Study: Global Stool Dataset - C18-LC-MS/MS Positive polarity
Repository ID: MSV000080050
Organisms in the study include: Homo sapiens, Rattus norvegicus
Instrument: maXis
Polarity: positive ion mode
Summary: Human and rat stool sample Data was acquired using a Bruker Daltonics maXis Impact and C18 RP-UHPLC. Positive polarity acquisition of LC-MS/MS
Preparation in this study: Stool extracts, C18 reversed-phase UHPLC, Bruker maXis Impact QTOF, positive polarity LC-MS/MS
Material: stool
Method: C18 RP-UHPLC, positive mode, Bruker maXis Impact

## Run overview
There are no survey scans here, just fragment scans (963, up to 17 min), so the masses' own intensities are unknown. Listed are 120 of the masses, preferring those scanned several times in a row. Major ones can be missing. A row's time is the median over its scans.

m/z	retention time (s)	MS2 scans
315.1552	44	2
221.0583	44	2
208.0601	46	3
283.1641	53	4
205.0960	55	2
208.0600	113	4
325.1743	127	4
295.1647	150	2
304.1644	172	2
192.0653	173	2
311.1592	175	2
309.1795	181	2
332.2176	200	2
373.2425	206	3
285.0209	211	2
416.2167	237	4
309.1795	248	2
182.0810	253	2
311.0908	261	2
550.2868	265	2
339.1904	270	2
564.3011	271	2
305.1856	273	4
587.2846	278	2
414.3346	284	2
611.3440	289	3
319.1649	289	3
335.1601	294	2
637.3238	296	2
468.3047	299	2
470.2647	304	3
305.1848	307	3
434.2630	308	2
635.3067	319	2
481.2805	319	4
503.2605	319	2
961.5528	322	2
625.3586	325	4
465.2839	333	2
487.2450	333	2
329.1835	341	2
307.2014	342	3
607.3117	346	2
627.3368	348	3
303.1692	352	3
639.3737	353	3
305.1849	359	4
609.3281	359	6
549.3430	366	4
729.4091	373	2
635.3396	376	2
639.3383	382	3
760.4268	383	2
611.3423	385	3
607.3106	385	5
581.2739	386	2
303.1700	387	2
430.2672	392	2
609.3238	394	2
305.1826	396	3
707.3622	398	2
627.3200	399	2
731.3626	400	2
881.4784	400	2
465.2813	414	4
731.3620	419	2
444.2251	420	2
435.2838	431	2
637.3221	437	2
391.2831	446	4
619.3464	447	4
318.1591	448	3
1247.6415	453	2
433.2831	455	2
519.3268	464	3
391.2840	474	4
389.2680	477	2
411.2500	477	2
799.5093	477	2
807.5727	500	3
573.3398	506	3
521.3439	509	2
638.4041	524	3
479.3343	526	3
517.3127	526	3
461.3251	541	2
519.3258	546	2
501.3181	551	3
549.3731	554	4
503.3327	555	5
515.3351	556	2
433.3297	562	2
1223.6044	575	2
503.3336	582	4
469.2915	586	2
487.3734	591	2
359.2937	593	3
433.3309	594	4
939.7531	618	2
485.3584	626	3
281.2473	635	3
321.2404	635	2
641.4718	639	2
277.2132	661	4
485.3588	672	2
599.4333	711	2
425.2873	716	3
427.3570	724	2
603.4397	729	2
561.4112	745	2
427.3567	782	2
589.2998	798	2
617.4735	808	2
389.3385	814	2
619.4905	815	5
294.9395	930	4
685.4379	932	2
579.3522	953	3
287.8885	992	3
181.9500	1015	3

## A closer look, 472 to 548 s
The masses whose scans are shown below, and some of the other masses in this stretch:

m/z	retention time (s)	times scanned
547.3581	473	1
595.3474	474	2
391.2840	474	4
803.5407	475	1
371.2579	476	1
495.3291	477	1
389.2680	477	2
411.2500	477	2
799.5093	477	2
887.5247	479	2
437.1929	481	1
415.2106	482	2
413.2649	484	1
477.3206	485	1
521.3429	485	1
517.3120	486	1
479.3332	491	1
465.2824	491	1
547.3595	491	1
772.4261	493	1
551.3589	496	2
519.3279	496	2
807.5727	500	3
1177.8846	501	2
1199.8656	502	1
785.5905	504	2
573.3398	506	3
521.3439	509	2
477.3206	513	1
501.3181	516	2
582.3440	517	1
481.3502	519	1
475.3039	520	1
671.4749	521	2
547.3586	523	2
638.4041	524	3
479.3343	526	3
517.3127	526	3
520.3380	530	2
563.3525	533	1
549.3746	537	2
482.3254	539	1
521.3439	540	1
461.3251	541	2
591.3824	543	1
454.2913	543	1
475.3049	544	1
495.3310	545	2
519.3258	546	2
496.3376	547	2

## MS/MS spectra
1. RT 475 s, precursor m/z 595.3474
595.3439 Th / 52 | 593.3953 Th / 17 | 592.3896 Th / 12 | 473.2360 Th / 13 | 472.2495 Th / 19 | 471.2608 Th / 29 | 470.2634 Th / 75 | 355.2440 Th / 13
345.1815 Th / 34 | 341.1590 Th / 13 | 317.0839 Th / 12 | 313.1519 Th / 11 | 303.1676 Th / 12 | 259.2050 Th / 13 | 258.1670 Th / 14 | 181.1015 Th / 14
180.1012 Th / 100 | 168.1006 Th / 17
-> Tentative composition C33H47N4O6+.
Peaks:
- 168.1006: C9H14NO2+
- 259.2050: C18H27O+
- 313.1519: C15H23NO6+•
- 341.1590: C18H21N4O3+
- 345.1815: C22H23N3O+•
- 355.2440: C18H33N3O4+•
- 470.2634: C26H36N3O5+
- 471.2608: C30H35N2O3+
- 595.3439: C33H47N4O6+ precursor

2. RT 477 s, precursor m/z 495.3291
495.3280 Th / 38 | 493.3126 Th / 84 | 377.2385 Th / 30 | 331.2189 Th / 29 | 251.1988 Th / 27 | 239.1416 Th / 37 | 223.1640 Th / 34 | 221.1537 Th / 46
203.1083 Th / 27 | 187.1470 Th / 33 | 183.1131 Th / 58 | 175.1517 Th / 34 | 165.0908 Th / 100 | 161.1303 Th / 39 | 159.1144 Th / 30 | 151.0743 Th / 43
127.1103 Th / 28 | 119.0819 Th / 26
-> By mass alone: 165.0908 C10H13O2+. No formula scored well. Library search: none.

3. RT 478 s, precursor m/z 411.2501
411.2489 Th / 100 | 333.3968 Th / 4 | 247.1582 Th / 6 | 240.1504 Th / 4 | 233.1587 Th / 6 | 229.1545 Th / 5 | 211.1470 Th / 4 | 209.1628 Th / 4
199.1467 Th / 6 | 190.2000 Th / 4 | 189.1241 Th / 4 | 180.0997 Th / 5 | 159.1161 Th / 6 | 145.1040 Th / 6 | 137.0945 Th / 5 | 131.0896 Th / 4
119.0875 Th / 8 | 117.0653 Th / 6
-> Tentative composition C24H36NaO4+. A better scan would help confirm this.

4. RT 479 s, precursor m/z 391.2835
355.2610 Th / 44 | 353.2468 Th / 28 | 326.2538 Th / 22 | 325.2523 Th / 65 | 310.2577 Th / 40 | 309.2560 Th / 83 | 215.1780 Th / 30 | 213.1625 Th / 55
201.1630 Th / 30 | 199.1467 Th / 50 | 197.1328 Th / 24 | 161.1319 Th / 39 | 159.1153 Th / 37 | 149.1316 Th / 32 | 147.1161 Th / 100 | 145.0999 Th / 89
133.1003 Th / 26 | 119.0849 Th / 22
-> Tentatively 12-Ketolithocholic acid, CC(CCC(=O)O)C1CCC2C3CCC4CC(O)CCC4(C)C3CC(=O)C12C (C24H38O4, [M+H]+). Likely class: Steroids and steroid derivatives.
Peaks:
- 119.0849: C9H11+
- 133.1003: C10H13+
- 145.0999: C11H13+
- 147.1161: C11H15+
- 149.1316: C11H17+
- 159.1153: C12H15+
- 161.1319: C12H17+
- 199.1467: C15H19+
- 201.1630: C15H21+
- 213.1625: C16H21+
- 215.1780: C16H23+
- 309.2560: C23H33+
- 325.2523: C23H33O+
- 355.2610: C24H35O2+ (loss of 2 H2O)
Structure candidates for C24H38O4 [M+H]+, most likely first:
- 0.51 12-Ketolithocholic acid, CC(CCC(=O)O)C1CCC2C3CCC4CC(O)CCC4(C)C3CC(=O)C12C
- 0.04 7beta-Hydroxy-12-oxo-5beta-cholan-24-oic Acid, CC(CCC(=O)O)C1CCC2C3C(O)CC4CCCCC4(C)C3CC(=O)C12C
- 0.45 none of these

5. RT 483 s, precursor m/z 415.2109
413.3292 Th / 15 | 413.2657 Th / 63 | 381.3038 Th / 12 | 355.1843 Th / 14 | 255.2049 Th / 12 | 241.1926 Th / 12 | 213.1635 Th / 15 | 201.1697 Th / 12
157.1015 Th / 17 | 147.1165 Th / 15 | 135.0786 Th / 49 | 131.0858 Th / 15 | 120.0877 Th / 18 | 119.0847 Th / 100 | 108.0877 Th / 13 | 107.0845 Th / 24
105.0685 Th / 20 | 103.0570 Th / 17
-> Tentative composition C24H31O6+. Some main peaks are unassigned, so the spectrum may be mixed.

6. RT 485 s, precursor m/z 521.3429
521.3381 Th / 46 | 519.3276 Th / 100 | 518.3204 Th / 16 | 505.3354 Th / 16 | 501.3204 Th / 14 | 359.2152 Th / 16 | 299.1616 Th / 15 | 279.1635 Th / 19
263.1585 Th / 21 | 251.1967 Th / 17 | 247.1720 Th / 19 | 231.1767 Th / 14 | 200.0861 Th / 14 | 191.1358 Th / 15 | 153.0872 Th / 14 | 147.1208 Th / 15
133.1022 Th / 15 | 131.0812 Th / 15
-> By mass alone: 131.0812 C5H11N2O2+. No formula scored well. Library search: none.

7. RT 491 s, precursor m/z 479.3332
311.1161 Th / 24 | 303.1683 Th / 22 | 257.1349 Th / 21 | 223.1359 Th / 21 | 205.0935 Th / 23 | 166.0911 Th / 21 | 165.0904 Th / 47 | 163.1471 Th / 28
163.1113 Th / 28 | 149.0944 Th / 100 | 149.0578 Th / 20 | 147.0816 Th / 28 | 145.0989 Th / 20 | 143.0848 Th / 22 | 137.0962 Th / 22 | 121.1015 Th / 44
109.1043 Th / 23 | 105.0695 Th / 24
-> Tentative composition C28H47O6+. A better scan would help confirm this. Some main peaks are unassigned, so the spectrum may be mixed.

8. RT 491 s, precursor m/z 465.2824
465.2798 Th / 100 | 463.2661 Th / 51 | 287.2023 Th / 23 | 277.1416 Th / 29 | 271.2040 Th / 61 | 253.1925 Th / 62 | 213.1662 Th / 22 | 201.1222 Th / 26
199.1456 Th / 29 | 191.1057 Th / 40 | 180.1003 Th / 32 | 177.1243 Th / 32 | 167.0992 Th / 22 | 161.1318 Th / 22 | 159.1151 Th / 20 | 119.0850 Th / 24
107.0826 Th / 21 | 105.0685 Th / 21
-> By mass alone: 161.1318 C12H17+, 119.0850 C9H11+. No formula scored well. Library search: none.

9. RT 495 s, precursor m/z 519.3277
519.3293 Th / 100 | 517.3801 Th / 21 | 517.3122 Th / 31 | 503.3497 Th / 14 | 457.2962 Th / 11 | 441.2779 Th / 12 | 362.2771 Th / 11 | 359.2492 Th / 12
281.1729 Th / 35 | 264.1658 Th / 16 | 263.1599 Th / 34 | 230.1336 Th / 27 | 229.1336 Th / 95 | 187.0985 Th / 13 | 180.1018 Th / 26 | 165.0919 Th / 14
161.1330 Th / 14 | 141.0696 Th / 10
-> By mass alone: 141.0696 C11H9+. No formula scored well. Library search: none.

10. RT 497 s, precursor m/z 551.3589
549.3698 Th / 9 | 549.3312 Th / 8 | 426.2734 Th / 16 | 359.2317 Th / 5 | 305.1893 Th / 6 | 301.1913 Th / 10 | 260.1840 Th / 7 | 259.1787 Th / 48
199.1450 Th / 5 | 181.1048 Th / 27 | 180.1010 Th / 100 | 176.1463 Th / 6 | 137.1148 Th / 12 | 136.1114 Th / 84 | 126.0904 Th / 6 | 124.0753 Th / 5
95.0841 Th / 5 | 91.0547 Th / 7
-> By mass alone: 136.1114 C9H14N+, 126.0904 C7H12NO+. No formula scored well. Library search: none.

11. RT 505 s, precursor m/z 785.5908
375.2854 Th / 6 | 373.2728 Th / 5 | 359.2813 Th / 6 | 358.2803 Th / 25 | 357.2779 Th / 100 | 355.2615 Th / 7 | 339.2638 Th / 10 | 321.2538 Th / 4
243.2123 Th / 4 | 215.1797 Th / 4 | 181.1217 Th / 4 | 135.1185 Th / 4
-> The ion is C48H81O8+. A better scan would help confirm this.
Peaks:
- 181.1217: C11H17O2+
- 355.2615: C24H35O2+
- 357.2779: C24H37O2+
- 373.2728: C24H37O3+
Structure candidates for C24H40O4 [2M+H]+, most likely first:
- 0.07 Hyodeoxycholic acid, CC(CCC(=O)O)C1CCC2C3CC(O)C4CC(O)CCC4(C)C3CCC12C
- 0.06 ChenoDeoxyCholic acid, CC(CCC(=O)O)C1CCC2C3C(O)CC4CC(O)CCC4(C)C3CCC12C
- 0.04 Deoxycholic acid, CC(CCC(=O)O)C1CCC2C3CCC4CC(O)CCC4(C)C3CC(O)C12C
- 0.83 none of these

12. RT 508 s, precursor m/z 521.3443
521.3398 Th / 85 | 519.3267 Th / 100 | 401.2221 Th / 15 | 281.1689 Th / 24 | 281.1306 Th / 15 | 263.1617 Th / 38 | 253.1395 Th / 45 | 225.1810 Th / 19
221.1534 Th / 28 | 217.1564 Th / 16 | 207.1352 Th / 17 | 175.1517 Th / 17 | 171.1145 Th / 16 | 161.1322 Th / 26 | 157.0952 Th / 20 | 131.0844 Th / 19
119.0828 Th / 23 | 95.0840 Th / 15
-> By mass alone: 161.1322 C12H17+. No formula scored well. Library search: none.

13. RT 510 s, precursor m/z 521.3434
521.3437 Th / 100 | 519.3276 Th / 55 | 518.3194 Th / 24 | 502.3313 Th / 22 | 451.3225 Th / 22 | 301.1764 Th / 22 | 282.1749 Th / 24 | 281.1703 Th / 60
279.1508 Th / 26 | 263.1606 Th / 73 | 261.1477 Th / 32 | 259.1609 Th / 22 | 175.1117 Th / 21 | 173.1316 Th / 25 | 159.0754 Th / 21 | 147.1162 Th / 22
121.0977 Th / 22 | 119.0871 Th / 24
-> By mass alone: 173.1316 C13H17+, 159.0754 C6H11N2O3+, 147.1162 C11H15+. No formula scored well. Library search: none.

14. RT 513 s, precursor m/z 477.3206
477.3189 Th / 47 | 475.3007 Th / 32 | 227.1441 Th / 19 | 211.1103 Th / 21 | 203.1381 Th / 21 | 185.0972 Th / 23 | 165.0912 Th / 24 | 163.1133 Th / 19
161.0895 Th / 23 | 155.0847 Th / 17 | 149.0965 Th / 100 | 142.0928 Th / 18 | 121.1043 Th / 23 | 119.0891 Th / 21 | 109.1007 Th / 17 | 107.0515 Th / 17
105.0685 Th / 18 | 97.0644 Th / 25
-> By mass alone: 155.0847 C12H11+, 109.1007 C8H13+, 97.0644 C6H9O+. No formula scored well. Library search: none.

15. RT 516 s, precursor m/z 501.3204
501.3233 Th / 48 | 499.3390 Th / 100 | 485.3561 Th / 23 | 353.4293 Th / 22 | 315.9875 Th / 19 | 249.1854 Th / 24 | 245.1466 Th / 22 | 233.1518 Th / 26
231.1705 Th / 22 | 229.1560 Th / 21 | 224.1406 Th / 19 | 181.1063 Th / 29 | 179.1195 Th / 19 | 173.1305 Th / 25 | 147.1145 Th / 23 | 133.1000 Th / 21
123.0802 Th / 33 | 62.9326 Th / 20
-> Tentative composition C30H45O6+. Some main peaks are unassigned, so the spectrum may be mixed.

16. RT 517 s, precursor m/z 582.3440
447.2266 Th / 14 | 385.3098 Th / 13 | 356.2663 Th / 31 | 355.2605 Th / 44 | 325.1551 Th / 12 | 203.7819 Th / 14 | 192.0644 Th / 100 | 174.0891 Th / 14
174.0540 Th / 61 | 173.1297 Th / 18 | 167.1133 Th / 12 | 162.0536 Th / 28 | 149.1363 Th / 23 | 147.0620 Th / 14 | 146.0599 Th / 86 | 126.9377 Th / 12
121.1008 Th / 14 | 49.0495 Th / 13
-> By mass alone: 121.1008 C9H13+. No formula scored well. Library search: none.

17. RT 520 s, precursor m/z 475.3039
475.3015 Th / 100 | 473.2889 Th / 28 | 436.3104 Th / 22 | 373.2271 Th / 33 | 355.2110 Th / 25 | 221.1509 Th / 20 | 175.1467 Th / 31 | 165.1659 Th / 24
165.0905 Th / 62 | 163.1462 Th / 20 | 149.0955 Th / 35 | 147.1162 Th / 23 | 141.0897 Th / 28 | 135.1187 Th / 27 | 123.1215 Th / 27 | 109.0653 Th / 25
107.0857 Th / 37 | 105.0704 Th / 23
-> The ion is C28H43O6+.

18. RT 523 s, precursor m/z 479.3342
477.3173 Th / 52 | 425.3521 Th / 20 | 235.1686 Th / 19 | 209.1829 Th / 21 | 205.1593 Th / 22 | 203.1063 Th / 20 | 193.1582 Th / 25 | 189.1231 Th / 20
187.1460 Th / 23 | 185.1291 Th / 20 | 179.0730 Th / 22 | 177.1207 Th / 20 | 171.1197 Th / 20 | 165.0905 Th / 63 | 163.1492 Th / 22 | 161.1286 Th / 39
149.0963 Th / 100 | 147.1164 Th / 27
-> By mass alone: 165.0905 C10H13O2+, 147.1164 C11H15+. No formula scored well. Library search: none.

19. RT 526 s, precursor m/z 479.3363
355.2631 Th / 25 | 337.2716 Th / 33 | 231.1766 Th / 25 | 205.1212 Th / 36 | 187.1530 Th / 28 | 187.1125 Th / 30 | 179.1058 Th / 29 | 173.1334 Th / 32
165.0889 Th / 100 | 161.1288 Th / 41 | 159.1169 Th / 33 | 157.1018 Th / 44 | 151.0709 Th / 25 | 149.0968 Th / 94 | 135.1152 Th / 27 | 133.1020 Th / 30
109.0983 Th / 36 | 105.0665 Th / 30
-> No formula scored well. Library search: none.

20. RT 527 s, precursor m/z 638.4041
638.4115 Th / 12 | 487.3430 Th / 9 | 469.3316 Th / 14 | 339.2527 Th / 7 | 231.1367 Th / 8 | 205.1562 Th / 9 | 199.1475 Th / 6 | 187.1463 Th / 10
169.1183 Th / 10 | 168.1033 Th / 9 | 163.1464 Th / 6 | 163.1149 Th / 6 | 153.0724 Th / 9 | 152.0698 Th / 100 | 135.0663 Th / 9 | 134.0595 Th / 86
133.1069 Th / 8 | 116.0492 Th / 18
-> Tentative composition C38H56NO7+.
Peaks:
- 116.0492: C8H6N+
- 134.0595: C8H8NO+
- 152.0698: C8H10NO2+
- 199.1475: C15H19+
- 231.1367: C15H19O2+
- 339.2527: C20H35O4+
- 469.3316: C33H43NO+•

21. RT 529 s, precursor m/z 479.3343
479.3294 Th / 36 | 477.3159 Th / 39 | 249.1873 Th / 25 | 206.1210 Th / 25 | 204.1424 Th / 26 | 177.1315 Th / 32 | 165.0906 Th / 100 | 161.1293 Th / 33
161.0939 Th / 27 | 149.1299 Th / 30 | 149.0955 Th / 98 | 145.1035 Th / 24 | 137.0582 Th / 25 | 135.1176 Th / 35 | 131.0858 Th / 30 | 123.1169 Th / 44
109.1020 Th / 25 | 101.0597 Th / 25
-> By mass alone: 165.0906 C10H13O2+, 149.0955 C10H13O+, 123.1169 C9H15+, 101.0597 C5H9O2+. No formula scored well. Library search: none.

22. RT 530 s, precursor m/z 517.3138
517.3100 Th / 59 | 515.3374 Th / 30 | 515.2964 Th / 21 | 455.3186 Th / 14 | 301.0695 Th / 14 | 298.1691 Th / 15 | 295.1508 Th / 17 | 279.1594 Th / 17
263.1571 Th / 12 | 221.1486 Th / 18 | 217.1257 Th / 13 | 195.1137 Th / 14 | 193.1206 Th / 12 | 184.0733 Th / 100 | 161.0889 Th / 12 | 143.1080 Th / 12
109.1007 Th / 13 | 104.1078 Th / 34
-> By mass alone: 109.1007 C8H13+. No formula scored well. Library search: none.

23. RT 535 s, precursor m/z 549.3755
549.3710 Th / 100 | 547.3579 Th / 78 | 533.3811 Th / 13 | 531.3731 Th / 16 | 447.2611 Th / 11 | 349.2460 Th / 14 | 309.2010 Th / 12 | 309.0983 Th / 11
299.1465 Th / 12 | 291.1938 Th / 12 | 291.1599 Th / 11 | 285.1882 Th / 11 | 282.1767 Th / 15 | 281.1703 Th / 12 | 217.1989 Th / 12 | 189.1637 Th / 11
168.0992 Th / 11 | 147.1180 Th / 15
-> No formula scored well. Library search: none.

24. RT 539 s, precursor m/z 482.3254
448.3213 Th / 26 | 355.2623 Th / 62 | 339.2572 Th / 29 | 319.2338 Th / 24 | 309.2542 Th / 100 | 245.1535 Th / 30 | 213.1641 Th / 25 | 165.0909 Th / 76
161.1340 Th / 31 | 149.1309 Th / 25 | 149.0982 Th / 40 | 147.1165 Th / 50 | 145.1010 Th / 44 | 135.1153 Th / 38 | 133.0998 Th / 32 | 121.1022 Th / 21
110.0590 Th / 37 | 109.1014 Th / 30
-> Tentative composition C30H44NO4+. A better scan would help confirm this.

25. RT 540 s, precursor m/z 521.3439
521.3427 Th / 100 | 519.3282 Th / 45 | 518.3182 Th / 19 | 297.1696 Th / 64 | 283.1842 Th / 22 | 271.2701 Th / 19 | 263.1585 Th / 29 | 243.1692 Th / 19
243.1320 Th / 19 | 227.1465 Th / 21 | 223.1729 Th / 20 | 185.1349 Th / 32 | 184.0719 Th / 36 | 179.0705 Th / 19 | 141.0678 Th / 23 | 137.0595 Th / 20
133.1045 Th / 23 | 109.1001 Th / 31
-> By mass alone: 137.0595 C8H9O2+. No formula scored well. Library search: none.

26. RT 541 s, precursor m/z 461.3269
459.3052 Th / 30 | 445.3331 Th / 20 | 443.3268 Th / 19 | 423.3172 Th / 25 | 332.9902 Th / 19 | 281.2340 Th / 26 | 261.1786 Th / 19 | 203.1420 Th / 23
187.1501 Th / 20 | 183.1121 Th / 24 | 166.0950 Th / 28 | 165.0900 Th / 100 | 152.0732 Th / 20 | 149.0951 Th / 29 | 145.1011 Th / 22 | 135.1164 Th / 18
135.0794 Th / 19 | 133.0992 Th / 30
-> By mass alone: 149.0951 C10H13O+, 145.1011 C11H13+, 135.1164 C10H15+. No formula scored well. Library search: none.

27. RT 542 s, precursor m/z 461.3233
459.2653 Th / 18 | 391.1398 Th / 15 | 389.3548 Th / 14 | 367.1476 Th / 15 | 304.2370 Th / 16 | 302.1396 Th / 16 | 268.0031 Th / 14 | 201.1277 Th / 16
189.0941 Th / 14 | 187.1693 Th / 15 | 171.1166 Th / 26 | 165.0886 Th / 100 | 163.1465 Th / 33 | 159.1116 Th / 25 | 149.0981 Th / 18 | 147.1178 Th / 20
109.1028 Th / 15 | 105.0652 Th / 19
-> By mass alone: 171.1166 C13H15+, 105.0652 C3H9N2O2+. No formula scored well. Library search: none.

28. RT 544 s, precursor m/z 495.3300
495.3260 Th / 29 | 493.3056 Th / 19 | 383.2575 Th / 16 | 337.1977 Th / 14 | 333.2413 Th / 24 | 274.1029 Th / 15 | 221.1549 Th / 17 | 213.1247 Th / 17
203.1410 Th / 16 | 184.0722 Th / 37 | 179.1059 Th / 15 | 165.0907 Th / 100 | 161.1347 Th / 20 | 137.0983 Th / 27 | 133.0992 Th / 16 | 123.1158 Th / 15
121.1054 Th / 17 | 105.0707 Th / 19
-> By mass alone: 165.0907 C10H13O2+. No formula scored well. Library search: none.

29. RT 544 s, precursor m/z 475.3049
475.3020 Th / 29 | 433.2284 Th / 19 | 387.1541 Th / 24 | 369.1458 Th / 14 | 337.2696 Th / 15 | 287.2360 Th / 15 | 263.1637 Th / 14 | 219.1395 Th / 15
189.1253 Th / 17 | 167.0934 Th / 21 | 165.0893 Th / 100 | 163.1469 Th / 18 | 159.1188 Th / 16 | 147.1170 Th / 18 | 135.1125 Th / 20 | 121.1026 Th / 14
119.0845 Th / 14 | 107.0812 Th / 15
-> By mass alone: 135.1125 C5H15N2O2+, 107.0812 C3H11N2O2+. No formula scored well. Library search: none.

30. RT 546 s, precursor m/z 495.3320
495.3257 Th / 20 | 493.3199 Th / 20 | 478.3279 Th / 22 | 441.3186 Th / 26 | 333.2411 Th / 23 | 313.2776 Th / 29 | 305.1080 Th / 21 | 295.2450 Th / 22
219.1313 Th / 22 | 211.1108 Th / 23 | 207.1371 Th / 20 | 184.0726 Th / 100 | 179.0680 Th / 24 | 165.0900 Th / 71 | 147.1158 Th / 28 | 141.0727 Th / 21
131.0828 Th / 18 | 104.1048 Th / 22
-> By mass alone: 147.1158 C11H15+. No formula scored well. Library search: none.

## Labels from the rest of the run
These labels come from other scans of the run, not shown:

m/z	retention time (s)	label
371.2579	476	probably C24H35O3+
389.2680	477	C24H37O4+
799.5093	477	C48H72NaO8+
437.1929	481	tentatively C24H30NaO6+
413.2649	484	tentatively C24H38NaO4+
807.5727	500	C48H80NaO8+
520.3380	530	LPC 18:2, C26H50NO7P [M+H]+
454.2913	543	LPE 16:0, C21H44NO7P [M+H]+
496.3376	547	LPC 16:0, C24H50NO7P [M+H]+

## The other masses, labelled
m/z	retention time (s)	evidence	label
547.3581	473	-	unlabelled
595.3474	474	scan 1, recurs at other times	tentatively C33H47N4O6+ (perhaps background, or a peak's tail)
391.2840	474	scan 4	tentatively 12-Ketolithocholic acid, C24H38O4 [M+H]+
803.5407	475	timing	probably [2M+Na]+ of the molecule that gives 391.2840 (tentatively 12-Ketolithocholic acid)
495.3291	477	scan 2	unlabelled
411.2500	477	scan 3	tentatively C24H36NaO4+
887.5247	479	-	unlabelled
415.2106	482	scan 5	tentatively C24H31O6+ (the spectrum may be mixed)
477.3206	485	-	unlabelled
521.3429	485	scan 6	unlabelled
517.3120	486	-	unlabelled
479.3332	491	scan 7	tentatively C28H47O6+ (the spectrum may be mixed)
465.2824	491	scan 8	unlabelled
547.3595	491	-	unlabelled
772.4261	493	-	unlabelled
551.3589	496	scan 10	unlabelled
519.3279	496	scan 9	unlabelled
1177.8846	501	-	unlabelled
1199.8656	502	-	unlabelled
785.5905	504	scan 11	probably C48H81O8+
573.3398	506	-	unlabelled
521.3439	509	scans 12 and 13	unlabelled
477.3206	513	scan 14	unlabelled
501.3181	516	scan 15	tentatively C30H45O6+ (the spectrum may be mixed)
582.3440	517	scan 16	unlabelled
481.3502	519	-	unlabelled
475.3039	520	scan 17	probably C28H43O6+
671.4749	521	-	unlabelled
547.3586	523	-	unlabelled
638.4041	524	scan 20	tentatively C38H56NO7+
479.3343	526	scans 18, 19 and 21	unlabelled
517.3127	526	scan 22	unlabelled
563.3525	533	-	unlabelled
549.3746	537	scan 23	unlabelled
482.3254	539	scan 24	tentatively C30H44NO4+
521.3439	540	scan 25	unlabelled
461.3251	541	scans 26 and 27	unlabelled
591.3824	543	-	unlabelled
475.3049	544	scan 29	unlabelled
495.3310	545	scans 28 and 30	unlabelled
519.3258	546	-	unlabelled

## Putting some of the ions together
- At 474 s, 2 masses probably come from one molecule, tentatively 12-Ketolithocholic acid (C24H38O4): 391.2840 [M+H]+ and 803.5407 [2M+Na]+.